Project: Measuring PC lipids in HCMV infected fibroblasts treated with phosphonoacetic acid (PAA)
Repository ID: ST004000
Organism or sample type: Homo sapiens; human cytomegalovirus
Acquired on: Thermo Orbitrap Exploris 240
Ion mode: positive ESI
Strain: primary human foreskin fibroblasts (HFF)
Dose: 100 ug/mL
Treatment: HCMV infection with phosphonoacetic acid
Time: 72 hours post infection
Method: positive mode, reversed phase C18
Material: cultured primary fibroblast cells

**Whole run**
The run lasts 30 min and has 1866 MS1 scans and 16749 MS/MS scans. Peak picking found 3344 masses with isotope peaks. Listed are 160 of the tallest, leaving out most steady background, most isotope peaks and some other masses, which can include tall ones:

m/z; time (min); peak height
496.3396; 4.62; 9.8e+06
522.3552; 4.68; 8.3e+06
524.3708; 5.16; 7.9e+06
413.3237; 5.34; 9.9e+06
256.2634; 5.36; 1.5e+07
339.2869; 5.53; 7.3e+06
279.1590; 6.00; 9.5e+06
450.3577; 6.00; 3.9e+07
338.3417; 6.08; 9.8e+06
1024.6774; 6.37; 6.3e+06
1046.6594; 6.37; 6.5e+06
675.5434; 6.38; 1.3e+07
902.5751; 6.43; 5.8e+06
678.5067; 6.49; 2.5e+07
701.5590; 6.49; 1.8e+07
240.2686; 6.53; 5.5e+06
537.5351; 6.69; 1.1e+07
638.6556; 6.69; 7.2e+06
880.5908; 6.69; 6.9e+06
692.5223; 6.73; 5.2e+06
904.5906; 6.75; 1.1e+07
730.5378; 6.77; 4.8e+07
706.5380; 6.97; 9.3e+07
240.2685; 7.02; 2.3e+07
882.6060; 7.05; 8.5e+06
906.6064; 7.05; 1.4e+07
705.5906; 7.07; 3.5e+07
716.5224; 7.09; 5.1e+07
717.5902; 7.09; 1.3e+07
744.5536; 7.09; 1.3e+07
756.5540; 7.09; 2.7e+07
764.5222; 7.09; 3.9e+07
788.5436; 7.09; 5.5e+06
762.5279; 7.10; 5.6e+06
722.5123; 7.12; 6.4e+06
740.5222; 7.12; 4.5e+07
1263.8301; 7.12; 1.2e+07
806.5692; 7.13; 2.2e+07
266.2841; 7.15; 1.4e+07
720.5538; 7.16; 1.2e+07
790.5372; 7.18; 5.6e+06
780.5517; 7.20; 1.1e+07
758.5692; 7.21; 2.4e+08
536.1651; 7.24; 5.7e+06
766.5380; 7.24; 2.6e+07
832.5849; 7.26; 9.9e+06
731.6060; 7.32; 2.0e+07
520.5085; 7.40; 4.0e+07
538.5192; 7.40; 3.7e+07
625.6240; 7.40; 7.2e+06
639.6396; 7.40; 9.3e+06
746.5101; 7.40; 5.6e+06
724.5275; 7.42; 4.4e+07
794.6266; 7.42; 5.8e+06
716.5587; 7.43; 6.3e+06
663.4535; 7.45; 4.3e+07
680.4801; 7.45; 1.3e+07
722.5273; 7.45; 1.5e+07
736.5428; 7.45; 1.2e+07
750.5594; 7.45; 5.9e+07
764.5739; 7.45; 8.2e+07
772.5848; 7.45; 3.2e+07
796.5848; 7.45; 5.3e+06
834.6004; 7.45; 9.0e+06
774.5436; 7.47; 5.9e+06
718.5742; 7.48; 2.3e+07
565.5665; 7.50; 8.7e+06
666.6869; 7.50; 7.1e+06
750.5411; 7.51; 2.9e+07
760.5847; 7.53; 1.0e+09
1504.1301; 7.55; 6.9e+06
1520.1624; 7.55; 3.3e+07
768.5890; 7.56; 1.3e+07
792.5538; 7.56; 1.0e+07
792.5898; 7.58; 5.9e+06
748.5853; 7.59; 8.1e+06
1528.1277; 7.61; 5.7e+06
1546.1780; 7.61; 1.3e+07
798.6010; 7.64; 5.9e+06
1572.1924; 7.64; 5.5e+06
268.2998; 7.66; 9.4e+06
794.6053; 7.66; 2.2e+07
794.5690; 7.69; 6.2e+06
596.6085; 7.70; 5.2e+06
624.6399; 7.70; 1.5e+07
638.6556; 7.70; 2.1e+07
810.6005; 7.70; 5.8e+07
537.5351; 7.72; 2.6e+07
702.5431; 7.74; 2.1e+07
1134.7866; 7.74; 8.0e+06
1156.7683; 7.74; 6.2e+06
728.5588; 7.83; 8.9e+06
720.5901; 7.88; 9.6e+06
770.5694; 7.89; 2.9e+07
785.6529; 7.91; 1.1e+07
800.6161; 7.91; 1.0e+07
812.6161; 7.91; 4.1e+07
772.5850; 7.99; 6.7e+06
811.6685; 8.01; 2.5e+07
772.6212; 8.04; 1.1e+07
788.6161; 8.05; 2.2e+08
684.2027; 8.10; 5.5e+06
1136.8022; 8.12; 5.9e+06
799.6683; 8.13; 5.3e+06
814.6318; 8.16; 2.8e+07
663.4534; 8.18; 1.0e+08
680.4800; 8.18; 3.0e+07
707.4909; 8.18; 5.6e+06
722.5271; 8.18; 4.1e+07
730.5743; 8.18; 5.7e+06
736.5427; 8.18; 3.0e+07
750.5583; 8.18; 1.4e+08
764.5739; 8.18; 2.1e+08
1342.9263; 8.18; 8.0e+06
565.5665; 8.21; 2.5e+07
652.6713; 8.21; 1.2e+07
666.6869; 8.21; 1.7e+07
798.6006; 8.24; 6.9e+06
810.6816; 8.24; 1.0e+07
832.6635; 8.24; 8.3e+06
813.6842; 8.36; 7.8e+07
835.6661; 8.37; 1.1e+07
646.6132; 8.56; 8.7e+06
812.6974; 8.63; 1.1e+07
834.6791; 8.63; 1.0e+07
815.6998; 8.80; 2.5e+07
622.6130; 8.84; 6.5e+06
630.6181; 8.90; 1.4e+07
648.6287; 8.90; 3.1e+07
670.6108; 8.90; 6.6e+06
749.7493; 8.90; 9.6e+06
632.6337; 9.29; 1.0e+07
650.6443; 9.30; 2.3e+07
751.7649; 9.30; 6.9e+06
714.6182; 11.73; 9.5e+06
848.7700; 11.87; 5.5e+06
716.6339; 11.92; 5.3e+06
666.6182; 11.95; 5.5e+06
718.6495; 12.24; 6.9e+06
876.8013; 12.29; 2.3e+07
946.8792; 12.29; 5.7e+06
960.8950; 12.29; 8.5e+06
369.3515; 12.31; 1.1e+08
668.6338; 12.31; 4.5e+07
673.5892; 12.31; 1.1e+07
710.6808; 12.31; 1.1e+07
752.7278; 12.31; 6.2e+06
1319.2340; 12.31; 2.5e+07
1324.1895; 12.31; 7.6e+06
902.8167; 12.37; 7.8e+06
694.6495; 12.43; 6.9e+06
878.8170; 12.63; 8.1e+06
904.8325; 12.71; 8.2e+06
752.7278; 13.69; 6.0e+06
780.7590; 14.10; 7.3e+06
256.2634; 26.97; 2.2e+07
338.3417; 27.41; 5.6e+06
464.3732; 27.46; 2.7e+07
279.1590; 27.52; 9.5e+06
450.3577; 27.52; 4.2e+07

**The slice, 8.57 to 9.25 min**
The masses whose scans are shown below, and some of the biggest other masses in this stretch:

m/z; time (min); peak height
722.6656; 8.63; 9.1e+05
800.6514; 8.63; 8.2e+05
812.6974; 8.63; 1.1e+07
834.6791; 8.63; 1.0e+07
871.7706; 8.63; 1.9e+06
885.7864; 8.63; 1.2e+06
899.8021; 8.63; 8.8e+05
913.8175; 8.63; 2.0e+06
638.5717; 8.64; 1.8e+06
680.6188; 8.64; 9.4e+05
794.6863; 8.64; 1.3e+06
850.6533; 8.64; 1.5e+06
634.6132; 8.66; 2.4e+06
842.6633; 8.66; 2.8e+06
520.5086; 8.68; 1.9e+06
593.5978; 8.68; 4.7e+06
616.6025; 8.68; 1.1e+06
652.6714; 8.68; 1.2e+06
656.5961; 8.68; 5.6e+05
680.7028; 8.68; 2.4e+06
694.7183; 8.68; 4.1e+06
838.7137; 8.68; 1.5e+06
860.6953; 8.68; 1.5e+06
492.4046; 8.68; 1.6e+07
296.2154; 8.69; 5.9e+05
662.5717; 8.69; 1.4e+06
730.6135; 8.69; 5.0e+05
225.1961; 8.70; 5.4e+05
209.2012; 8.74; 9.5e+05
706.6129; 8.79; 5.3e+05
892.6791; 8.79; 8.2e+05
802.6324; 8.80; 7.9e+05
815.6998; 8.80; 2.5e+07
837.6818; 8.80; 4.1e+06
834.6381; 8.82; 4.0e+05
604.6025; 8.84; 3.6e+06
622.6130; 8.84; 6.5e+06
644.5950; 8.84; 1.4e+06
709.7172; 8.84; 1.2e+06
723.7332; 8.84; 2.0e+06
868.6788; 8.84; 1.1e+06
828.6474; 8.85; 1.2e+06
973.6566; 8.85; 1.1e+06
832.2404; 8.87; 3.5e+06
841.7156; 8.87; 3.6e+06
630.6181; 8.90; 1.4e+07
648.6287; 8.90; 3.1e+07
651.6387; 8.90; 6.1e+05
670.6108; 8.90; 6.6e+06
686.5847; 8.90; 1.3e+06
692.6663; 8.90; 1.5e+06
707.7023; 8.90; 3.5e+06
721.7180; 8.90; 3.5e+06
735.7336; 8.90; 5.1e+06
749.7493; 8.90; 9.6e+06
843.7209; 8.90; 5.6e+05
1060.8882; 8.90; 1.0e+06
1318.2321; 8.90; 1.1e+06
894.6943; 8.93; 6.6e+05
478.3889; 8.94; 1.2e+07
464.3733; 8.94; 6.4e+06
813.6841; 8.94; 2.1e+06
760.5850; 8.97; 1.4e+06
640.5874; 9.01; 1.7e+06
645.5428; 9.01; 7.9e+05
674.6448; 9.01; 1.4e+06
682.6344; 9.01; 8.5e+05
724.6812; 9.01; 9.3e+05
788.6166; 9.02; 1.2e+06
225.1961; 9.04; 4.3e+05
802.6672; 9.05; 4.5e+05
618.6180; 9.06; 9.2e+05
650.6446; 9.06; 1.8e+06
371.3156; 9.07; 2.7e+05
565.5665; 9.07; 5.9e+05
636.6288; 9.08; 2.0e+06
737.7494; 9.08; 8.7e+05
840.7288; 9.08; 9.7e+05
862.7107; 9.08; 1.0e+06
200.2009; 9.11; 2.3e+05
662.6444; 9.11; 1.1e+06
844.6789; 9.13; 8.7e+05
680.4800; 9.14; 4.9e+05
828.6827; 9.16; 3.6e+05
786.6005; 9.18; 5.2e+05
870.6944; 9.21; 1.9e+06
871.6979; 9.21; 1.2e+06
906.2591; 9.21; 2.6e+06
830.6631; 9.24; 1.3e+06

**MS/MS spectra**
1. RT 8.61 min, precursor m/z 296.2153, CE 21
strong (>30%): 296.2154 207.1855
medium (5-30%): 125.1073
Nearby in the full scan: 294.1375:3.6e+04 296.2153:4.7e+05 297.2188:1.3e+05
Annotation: Ranked ion formulas (unconfirmed): C16H30N3S+ 0.77. Assuming C16H30N3S+: fragment formulas: 207.1855 C13H23N2+, 125.1073 C7H13N2+.

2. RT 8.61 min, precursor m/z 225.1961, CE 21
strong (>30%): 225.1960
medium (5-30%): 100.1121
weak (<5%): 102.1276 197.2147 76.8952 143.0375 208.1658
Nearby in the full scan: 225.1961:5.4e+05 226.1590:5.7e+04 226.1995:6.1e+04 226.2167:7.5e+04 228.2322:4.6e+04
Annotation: C13H25N2O+; most likely C13H24N2O as [M+H]+. No structure assigned. Estimated probability 0.74.
Peak formulas, by exact mass: m/z 100.1121 C6H14N+; m/z 102.1276 C6H16N+; m/z 225.1960 precursor
Structure candidates for C13H24N2O [M+H]+, most likely first: Dicyclohexylurea, O=C(NC1CCCCC1)NC1CCCCC1: 0.38; other: 0.62

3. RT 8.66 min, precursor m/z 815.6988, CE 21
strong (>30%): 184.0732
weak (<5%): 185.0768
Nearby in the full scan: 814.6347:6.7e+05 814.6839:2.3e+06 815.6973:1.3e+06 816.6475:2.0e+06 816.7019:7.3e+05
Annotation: Level 3: SM 42:1;O2 | C47H95N2O6P | [M+H]+.
Peak formulas, by exact mass: m/z 184.0732 C5H15NO4P+

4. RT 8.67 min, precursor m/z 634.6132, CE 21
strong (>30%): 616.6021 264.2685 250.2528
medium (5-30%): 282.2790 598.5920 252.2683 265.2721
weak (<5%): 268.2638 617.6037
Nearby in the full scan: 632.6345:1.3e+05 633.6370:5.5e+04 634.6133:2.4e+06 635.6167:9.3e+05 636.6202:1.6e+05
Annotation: Lipid: Cer 41:2;O2 (C41H79NO3, [M+H]+).
Peak formulas, by exact mass: m/z 250.2528 C17H32N+; m/z 252.2683 C17H34N+; m/z 264.2685 C18H34N+; m/z 268.2638 C17H34NO+; m/z 282.2790 C18H36NO+; m/z 598.5920 C41H76NO+ (loss of 2 H2O); m/z 616.6021 C41H78NO2+ (loss of H2O)

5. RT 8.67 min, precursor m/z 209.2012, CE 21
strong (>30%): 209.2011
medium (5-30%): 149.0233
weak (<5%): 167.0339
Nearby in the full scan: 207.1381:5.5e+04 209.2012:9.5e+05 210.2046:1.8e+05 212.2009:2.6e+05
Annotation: Composition C13H25N2+; not identified further. Possibly formed in the source.

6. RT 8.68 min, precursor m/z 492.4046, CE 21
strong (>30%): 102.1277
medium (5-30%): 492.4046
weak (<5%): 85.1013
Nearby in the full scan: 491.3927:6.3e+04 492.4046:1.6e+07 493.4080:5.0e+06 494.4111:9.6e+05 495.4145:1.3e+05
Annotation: [M+H]+ of C30H53NO4; best candidate, uncertain: CCCCCCNC(=O)CCC(C)C1CCC2C3C(O)CC4CC(O)CCC4(C)C3CC(O)C12C. Estimated probability 0.51.
Peak formulas, by exact mass: m/z 85.1013 C6H13+; m/z 102.1277 C6H16N+; m/z 492.4046 precursor
Structure candidates for C30H53NO4 [M+H]+, most likely first: CCCCCCNC(=O)CCC(C)C1CCC2C3C(O)CC4CC(O)CCC4(C)C3CC(O)C12C: 0.51; CCCCCCNC(=O)CCC(C)C1CCC2C3C(O)C(O)C4CC(O)CCC4(C)C3CCC12C (in silico): 0.04; other: 0.45

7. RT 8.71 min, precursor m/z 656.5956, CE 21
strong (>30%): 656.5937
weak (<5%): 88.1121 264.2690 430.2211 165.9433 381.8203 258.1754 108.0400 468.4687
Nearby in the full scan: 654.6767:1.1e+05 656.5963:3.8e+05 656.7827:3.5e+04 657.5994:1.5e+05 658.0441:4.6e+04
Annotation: Appears at about the same time as scan 4, and the two masses fit one molecule, C41H79NO3, as [M+H]+ there and [M+Na]+ here. The ion is then C41H79NNaO3+.

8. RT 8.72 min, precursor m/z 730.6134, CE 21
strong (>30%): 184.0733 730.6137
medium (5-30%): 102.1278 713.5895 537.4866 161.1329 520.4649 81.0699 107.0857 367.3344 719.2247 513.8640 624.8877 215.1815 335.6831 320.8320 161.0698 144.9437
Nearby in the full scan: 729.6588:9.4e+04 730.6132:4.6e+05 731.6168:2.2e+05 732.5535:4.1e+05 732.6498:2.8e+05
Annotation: Unknown.

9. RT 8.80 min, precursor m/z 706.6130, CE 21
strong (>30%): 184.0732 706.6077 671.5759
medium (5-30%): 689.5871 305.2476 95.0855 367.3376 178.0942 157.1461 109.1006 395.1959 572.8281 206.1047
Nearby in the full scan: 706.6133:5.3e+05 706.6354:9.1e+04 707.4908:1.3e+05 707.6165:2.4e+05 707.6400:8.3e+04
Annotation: Neutral losses: NH3 to 689.5871, H2O + NH3 to 671.5759.

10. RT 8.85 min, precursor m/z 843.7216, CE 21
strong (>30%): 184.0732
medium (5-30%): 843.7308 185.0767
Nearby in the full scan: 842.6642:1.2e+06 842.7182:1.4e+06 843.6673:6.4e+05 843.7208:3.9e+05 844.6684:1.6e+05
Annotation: Lipid SM 44:2;O2 (C49H97N2O6P, [M+H]+); chains and positions are not fixed. The selected precursor is its M+2 isotope peak. Estimated probability 0.91. The spectrum may be mixed.

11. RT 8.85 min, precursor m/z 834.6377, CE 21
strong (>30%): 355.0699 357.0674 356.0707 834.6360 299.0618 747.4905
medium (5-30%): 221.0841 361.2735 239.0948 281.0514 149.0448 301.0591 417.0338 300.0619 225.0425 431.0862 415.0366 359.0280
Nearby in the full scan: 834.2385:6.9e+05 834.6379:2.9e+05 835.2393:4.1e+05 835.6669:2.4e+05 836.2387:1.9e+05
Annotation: No annotation. The spectrum may be mixed.

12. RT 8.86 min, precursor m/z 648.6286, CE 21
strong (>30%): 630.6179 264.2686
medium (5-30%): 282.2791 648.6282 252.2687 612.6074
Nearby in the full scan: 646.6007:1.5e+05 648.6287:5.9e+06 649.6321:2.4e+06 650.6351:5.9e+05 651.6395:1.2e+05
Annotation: Lipid: Cer 18:1;O2/24:1 (C42H81NO3, [M+H]+).
Peak formulas, by exact mass: m/z 252.2687 C17H34N+; m/z 264.2686 C18H34N+; m/z 282.2791 C18H36NO+; m/z 612.6074 C42H78NO+ (loss of 2 H2O); m/z 630.6179 C42H80NO2+ (loss of H2O); m/z 648.6282 precursor

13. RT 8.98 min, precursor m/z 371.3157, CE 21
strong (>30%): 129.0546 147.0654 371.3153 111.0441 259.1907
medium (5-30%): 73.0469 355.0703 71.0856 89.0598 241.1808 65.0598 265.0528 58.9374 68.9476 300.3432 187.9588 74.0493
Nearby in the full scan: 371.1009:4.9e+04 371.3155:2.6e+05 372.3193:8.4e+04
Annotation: [M+H]+ of C22H42O4, probably Di(2-ethylhexyl) adipate, CCCCC(CC)COC(=O)CCCCC(=O)OCC(CC)CCCC. Estimated probability 0.87. Class: Fatty Acyls.
Peak formulas, by exact mass: m/z 71.0856 C5H11+; m/z 111.0441 C6H7O2+; m/z 129.0546 C6H9O3+; m/z 147.0654 C6H11O4+; m/z 259.1907 C14H27O4+ (piece *OC(=O)CCCCC(=O)OCC(CC)CCCC); m/z 371.3153 precursor
Structure candidates for C22H42O4 [M+H]+, most likely first: Di(2-ethylhexyl) adipate, CCCCC(CC)COC(=O)CCCCC(=O)OCC(CC)CCCC: 0.87; Dioctyl adipate, CCCCCCCCOC(=O)CCCCC(=O)OCCCCCCCC: 0.03; other: 0.10

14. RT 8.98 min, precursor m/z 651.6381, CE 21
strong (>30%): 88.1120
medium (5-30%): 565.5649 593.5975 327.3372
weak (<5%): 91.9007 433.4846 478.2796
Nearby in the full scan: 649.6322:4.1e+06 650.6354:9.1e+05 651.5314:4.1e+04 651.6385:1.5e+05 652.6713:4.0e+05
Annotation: Ranked ion formulas (unconfirmed): C41H83N2O3+ 0.37.

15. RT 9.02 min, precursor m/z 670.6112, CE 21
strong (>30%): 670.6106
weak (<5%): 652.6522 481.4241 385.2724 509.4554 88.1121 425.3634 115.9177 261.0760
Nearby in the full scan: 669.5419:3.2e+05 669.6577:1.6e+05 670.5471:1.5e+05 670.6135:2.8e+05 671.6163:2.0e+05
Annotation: Comes out with scan 12, and the two masses fit one molecule, C42H81NO3, as [M+H]+ there and [M+Na]+ here. So this ion is probably C42H81NNaO3+.

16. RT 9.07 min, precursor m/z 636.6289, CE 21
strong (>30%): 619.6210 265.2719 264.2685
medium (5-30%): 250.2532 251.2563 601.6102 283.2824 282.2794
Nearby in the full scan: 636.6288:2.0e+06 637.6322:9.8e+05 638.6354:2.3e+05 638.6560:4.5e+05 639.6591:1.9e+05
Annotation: Lipid: Cer 41:1;O2 (C41H81NO3, [M+H]+).
Peak formulas, by exact mass: m/z 250.2532 C17H32N+; m/z 264.2685 C18H34N+; m/z 282.2794 C18H36NO+

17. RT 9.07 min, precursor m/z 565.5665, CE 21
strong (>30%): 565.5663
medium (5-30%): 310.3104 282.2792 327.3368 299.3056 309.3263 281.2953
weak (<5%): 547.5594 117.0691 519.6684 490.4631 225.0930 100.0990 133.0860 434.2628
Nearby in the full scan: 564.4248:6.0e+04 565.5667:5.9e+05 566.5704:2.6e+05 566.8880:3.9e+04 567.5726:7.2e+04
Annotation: Composition C36H73N2O2+; not identified further. Estimated probability 1.00.
Peak formulas, by exact mass: m/z 117.0691 C9H9+; m/z 281.2953 C18H37N2+; m/z 282.2792 C18H36NO+; m/z 299.3056 C18H39N2O+; m/z 309.3263 C20H41N2+; m/z 310.3104 C20H40NO+; m/z 327.3368 C20H43N2O+; m/z 565.5663 precursor

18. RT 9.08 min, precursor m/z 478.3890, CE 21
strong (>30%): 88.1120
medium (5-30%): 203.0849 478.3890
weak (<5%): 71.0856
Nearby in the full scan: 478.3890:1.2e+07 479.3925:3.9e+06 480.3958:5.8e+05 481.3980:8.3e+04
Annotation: Ion formula probably C29H52NO4+. Estimated probability 0.78.
Peak formulas, by exact mass: m/z 71.0856 C5H11+; m/z 88.1120 C5H14N+; m/z 478.3890 precursor

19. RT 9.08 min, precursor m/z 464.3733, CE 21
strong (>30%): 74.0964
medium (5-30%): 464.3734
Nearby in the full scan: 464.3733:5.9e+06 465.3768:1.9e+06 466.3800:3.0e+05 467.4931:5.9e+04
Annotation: Ion formula probably C28H50NO4+. Estimated probability 0.78.
Peak formulas, by exact mass: m/z 74.0964 C4H12N+; m/z 464.3734 precursor

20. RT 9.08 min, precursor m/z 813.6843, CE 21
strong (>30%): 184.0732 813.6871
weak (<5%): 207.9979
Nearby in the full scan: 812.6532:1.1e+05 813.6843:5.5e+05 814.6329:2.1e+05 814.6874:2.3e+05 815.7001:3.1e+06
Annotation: Level 3: SM 42:2;O2 | C47H93N2O6P | [M+H]+.
Peak formulas, by exact mass: m/z 184.0732 C5H15NO4P+; m/z 813.6871 precursor

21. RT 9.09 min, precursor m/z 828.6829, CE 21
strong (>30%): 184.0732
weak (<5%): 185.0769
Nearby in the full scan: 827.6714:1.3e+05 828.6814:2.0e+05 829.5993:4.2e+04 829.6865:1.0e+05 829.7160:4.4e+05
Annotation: C48H95NO7P+; most likely C48H94NO7P as [M+H]+. No structure assigned. This scan alone may not settle the call. Estimated probability 0.74.
Peak formulas, by exact mass: m/z 184.0732 C5H15NO4P+

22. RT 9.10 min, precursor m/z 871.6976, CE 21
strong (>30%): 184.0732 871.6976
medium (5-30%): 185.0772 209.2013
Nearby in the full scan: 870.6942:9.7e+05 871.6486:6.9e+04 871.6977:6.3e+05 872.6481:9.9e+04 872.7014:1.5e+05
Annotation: Probably PC 42:2, C50H96NO8P, as [M+H]+. The selected precursor is its M+1 isotope peak. Estimated probability 0.76.

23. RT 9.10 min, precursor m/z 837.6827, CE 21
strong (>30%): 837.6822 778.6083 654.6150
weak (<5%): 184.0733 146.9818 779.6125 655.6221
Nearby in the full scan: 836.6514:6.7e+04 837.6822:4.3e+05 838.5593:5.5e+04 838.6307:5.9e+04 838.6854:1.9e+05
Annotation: This mass peaks at the same time as that of scan 3, and together they fit one molecule, C47H95N2O6P, as [M+H]+ there and [M+Na]+ here. So this ion is probably C47H95N2NaO6P+.
Peak formulas, by exact mass: m/z 146.9818 C2H5NaO4P+; m/z 654.6150 C42H81NNaO2+; m/z 778.6083 C44H86NNaO6P+ (loss of C3H9N); m/z 837.6822 precursor

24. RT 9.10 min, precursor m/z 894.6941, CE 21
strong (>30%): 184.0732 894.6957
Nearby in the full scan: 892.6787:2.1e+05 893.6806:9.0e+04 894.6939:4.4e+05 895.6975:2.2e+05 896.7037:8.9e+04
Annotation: Fragments are those of a phosphatidylcholine. Mass fits PC 44:4, C52H96NO8P, as [M+H]+. Sum composition; the individual chains are not resolved.
Peak formulas, by exact mass: m/z 184.0732 C5H15NO4P+; m/z 894.6957 precursor

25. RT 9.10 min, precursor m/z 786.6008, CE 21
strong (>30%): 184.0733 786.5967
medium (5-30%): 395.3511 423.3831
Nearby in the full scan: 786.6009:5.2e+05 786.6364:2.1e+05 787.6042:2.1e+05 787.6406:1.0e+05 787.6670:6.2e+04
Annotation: Lipid: PC 36:2 (C44H84NO8P, [M+H]+). Only the total of carbons and double bonds is known.
Peak formulas, by exact mass: m/z 184.0733 C5H15NO4P+; m/z 395.3511 C25H47O3+; m/z 423.3831 C27H51O3+; m/z 786.5967 precursor

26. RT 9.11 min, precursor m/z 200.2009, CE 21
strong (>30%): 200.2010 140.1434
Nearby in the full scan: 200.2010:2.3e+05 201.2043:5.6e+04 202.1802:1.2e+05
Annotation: Composition C12H26NO+; not identified further. Estimated probability 1.00.
Peak formulas, by exact mass: m/z 140.1434 C9H18N+ (loss of C3H8O); m/z 200.2010 precursor

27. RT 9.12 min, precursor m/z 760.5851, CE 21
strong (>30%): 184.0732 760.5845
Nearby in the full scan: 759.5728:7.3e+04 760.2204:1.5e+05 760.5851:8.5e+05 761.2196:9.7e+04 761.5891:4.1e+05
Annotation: Fragments are those of a phosphatidylcholine. Mass fits PC 34:1, C42H82NO8P, as [M+H]+.
Peak formulas, by exact mass: m/z 184.0732 C5H15NO4P+; m/z 760.5845 precursor

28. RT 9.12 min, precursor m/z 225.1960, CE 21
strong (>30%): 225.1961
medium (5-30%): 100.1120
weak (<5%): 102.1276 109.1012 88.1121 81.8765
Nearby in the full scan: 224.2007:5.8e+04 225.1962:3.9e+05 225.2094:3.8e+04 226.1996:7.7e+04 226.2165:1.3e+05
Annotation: C13H24N2O, seen as [M+H]+; assigned to Dicyclohexylurea, O=C(NC1CCCCC1)NC1CCCCC1. Estimated probability 0.92. Class: Organic carbonic acids and derivatives.
Peak formulas, by exact mass: m/z 88.1121 C5H14N+; m/z 100.1120 C6H14N+ (piece *NC1CCCCC1); m/z 102.1276 C6H16N+; m/z 109.1012 C8H13+; m/z 225.1961 precursor
Structure candidates for C13H24N2O [M+H]+, most likely first: Dicyclohexylurea, O=C(NC1CCCCC1)NC1CCCCC1: 0.92; other: 0.08

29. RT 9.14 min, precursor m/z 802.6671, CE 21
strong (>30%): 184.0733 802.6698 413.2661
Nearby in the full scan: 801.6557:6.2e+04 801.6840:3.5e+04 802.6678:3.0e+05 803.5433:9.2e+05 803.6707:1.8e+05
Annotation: ether phosphatidylcholine; PC O-38:1; C46H92NO7P; [M+H]+.
Peak formulas, by exact mass: m/z 184.0733 C5H15NO4P+; m/z 413.2661 C19H42O7P+; m/z 802.6698 precursor

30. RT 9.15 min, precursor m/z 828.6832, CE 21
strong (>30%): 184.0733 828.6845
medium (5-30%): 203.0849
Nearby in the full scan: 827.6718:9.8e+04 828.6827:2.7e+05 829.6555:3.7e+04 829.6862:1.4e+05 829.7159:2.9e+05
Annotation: Level 3: PC O-40:2 | C48H94NO7P | [M+H]+.
Peak formulas, by exact mass: m/z 184.0733 C5H15NO4P+; m/z 203.0849 C16H11+; m/z 828.6845 precursor

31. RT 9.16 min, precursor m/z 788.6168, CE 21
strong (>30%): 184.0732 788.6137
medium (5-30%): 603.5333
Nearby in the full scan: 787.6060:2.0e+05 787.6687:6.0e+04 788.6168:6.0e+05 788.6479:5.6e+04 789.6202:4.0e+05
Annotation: Fragments are those of a phosphatidylcholine. Mass fits PC 36:1, C44H86NO8P, as [M+H]+. Only the total of carbons and double bonds is known.
Peak formulas, by exact mass: m/z 184.0732 C5H15NO4P+; m/z 603.5333 C39H71O4+; m/z 788.6137 precursor

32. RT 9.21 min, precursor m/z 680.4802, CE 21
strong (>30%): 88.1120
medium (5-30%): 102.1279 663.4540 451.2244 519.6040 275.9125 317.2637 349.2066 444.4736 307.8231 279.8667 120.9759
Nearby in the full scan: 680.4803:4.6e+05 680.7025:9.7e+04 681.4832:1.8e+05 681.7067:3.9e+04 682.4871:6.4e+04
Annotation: Composition C42H67NO4P+; not identified further. This ion alone may not settle the call. Estimated probability 0.93.
Peak formulas, by exact mass: m/z 663.4540 C42H64O4P+ (loss of NH3)

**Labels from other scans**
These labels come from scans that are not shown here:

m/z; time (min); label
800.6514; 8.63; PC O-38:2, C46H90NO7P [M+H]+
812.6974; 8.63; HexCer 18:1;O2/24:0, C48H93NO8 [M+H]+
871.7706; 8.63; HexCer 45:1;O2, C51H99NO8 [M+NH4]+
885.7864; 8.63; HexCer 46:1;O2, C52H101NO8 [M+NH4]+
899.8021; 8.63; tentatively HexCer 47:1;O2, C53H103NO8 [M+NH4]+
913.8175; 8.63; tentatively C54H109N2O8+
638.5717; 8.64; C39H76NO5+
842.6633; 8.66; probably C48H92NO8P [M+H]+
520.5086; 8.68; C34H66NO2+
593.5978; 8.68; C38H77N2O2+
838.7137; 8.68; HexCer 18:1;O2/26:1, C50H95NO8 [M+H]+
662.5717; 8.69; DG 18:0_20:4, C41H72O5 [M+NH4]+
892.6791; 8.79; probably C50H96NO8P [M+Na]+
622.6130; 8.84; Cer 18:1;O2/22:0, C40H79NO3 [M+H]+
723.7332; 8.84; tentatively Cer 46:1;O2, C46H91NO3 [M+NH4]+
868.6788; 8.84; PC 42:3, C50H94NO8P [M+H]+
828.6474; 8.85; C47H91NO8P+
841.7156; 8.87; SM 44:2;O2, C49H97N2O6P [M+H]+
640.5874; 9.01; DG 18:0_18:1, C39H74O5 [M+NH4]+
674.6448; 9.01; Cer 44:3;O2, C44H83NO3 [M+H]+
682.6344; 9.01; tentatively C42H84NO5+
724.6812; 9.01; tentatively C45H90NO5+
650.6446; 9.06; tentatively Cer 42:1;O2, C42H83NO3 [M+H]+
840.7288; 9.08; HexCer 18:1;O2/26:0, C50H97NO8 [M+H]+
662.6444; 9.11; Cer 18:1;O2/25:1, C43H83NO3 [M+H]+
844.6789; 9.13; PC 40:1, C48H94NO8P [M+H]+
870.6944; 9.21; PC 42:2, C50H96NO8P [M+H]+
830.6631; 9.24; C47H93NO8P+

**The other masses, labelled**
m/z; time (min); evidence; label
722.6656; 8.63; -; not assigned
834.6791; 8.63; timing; probably [M+Na]+ of the molecule that gives 812.6974 (HexCer 18:1;O2/24:0)
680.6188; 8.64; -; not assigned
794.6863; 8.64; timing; probably [M+H-H2O]+ of the molecule that gives 812.6974 (HexCer 18:1;O2/24:0)
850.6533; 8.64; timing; probably [M+K]+ of the molecule that gives 812.6974 (HexCer 18:1;O2/24:0)
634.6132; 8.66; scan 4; Cer 41:2;O2, C41H79NO3 [M+H]+
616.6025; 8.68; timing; probably [M+H-H2O]+ of the molecule that gives 634.6132 (Cer 41:2;O2)
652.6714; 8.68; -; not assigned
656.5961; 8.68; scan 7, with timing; probably [M+Na]+ of the molecule that gives 634.6132 (Cer 41:2;O2)
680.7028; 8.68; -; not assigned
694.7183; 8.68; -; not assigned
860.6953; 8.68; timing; probably [M+Na]+ of the molecule that gives 838.7137 (HexCer 18:1;O2/26:1)
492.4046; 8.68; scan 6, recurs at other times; tentatively CCCCCCNC(=O)CCC(C)C1CCC2C3C(O)CC4CC(O)CCC4(C)C3CC(O)C12C, C30H53NO4 [M+H]+ (perhaps background, or a peak's tail)
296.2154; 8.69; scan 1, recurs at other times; not assigned (perhaps background, or a peak's tail)
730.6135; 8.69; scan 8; not assigned
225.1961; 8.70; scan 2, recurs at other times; probably C13H24N2O [M+H]+ (perhaps background, or a peak's tail)
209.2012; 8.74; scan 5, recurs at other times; probably C13H25N2+ (perhaps background, or a peak's tail)
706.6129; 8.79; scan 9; not assigned
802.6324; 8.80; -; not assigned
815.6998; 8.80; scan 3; SM 42:1;O2, C47H95N2O6P [M+H]+
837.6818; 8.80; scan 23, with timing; probably [M+Na]+ of the molecule that gives 815.6998 (SM 42:1;O2)
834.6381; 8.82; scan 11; not assigned
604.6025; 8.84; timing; probably [M+H-H2O]+ of the molecule that gives 622.6130 (Cer 18:1;O2/22:0)
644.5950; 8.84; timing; probably [M+Na]+ of the molecule that gives 622.6130 (Cer 18:1;O2/22:0)
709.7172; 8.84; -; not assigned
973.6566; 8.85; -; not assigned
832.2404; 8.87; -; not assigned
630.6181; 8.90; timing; probably [M+H-H2O]+ of the molecule that gives 648.6287 (Cer 18:1;O2/24:1)
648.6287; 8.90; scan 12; Cer 18:1;O2/24:1, C42H81NO3 [M+H]+
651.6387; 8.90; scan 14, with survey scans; probably an isotope peak of 648.6287
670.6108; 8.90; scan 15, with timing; probably [M+Na]+ of the molecule that gives 648.6287 (Cer 18:1;O2/24:1)
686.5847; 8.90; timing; probably [M+K]+ of the molecule that gives 648.6287 (Cer 18:1;O2/24:1)
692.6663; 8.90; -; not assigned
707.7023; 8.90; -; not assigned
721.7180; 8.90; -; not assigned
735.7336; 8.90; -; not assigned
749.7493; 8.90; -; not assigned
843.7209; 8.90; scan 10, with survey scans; probably an isotope peak of 841.7156
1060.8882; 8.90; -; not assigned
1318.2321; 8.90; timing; probably [2M+Na]+ of the molecule that gives 648.6287 (Cer 18:1;O2/24:1)
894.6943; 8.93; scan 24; PC 44:4, C52H96NO8P [M+H]+
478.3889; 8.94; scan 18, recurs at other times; tentatively C29H52NO4+ (perhaps background, or a peak's tail)
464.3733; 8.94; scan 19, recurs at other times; tentatively C28H50NO4+ (perhaps background, or a peak's tail)
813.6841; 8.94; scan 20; SM 42:2;O2, C47H93N2O6P [M+H]+
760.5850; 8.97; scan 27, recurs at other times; PC 34:1, C42H82NO8P [M+H]+ (perhaps background, or a peak's tail)
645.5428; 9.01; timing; probably [M+Na]+ of the molecule that gives 640.5874 (DG 18:0_18:1)
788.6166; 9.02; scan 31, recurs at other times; PC 36:1, C44H86NO8P [M+H]+ (perhaps background, or a peak's tail)
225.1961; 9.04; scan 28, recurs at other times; Dicyclohexylurea, C13H24N2O [M+H]+, usually a lab contaminant (perhaps background, or a peak's tail)
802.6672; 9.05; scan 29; PC O-38:1, C46H92NO7P [M+H]+
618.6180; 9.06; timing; probably [M+H-H2O]+ of the molecule that gives 636.6288 (Cer 41:1;O2)
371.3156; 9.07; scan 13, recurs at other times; likely Di(2-ethylhexyl) adipate, C22H42O4 [M+H]+, usually a lab contaminant (perhaps background, or a peak's tail)
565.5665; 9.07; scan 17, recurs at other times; C36H73N2O2+ (perhaps background, or a peak's tail)
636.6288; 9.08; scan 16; Cer 41:1;O2, C41H81NO3 [M+H]+
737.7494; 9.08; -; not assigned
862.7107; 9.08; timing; probably [M+Na]+ of the molecule that gives 840.7288 (HexCer 18:1;O2/26:0)
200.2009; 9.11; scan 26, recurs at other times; C12H26NO+ (perhaps background, or a peak's tail)
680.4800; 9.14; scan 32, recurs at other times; probably C42H67NO4P+ (perhaps background, or a peak's tail)
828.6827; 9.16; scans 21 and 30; PC O-40:2, C48H94NO7P [M+H]+
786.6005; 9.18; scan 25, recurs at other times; PC 36:2, C44H84NO8P [M+H]+ (perhaps background, or a peak's tail)
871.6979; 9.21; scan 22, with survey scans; probably an isotope peak of 870.6944
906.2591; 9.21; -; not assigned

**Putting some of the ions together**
- At 8.63 min, 4 masses probably come from one molecule, HexCer 18:1;O2/24:0 (C48H93NO8): 812.6974 [M+H]+, 834.6791 [M+Na]+, 850.6533 [M+K]+ and 794.6863 [M+H-H2O]+.
- At 8.66 min, 3 masses probably come from one molecule, Cer 41:2;O2 (C41H79NO3): 634.6132 [M+H]+, 656.5961 [M+Na]+ and 616.6025 [M+H-H2O]+.
- At 8.68 min, 2 masses probably come from one molecule, HexCer 18:1;O2/26:1 (C50H95NO8): 838.7137 [M+H]+ and 860.6953 [M+Na]+.
- At 8.80 min, 2 masses probably come from one molecule, SM 42:1;O2 (C47H95N2O6P): 815.6998 [M+H]+ and 837.6818 [M+Na]+.
- At 8.84 min, 3 masses probably come from one molecule, Cer 18:1;O2/22:0 (C40H79NO3): 622.6130 [M+H]+, 644.5950 [M+Na]+ and 604.6025 [M+H-H2O]+.
- At 8.90 min, 5 masses probably come from one molecule, Cer 18:1;O2/24:1 (C42H81NO3): 648.6287 [M+H]+, 670.6108 [M+Na]+, 686.5847 [M+K]+, 630.6181 [M+H-H2O]+ and 1318.2321 [2M+Na]+.
- At 9.01 min, 2 masses probably come from one molecule, DG 18:0_18:1 (C39H74O5): 640.5874 [M+NH4]+ and 645.5428 [M+Na]+.
- At 9.08 min, 2 masses probably come from one molecule, Cer 41:1;O2 (C41H81NO3): 636.6288 [M+H]+ and 618.6180 [M+H-H2O]+.
- At 9.08 min, 2 masses probably come from one molecule, HexCer 18:1;O2/26:0 (C50H97NO8): 840.7288 [M+H]+ and 862.7107 [M+Na]+.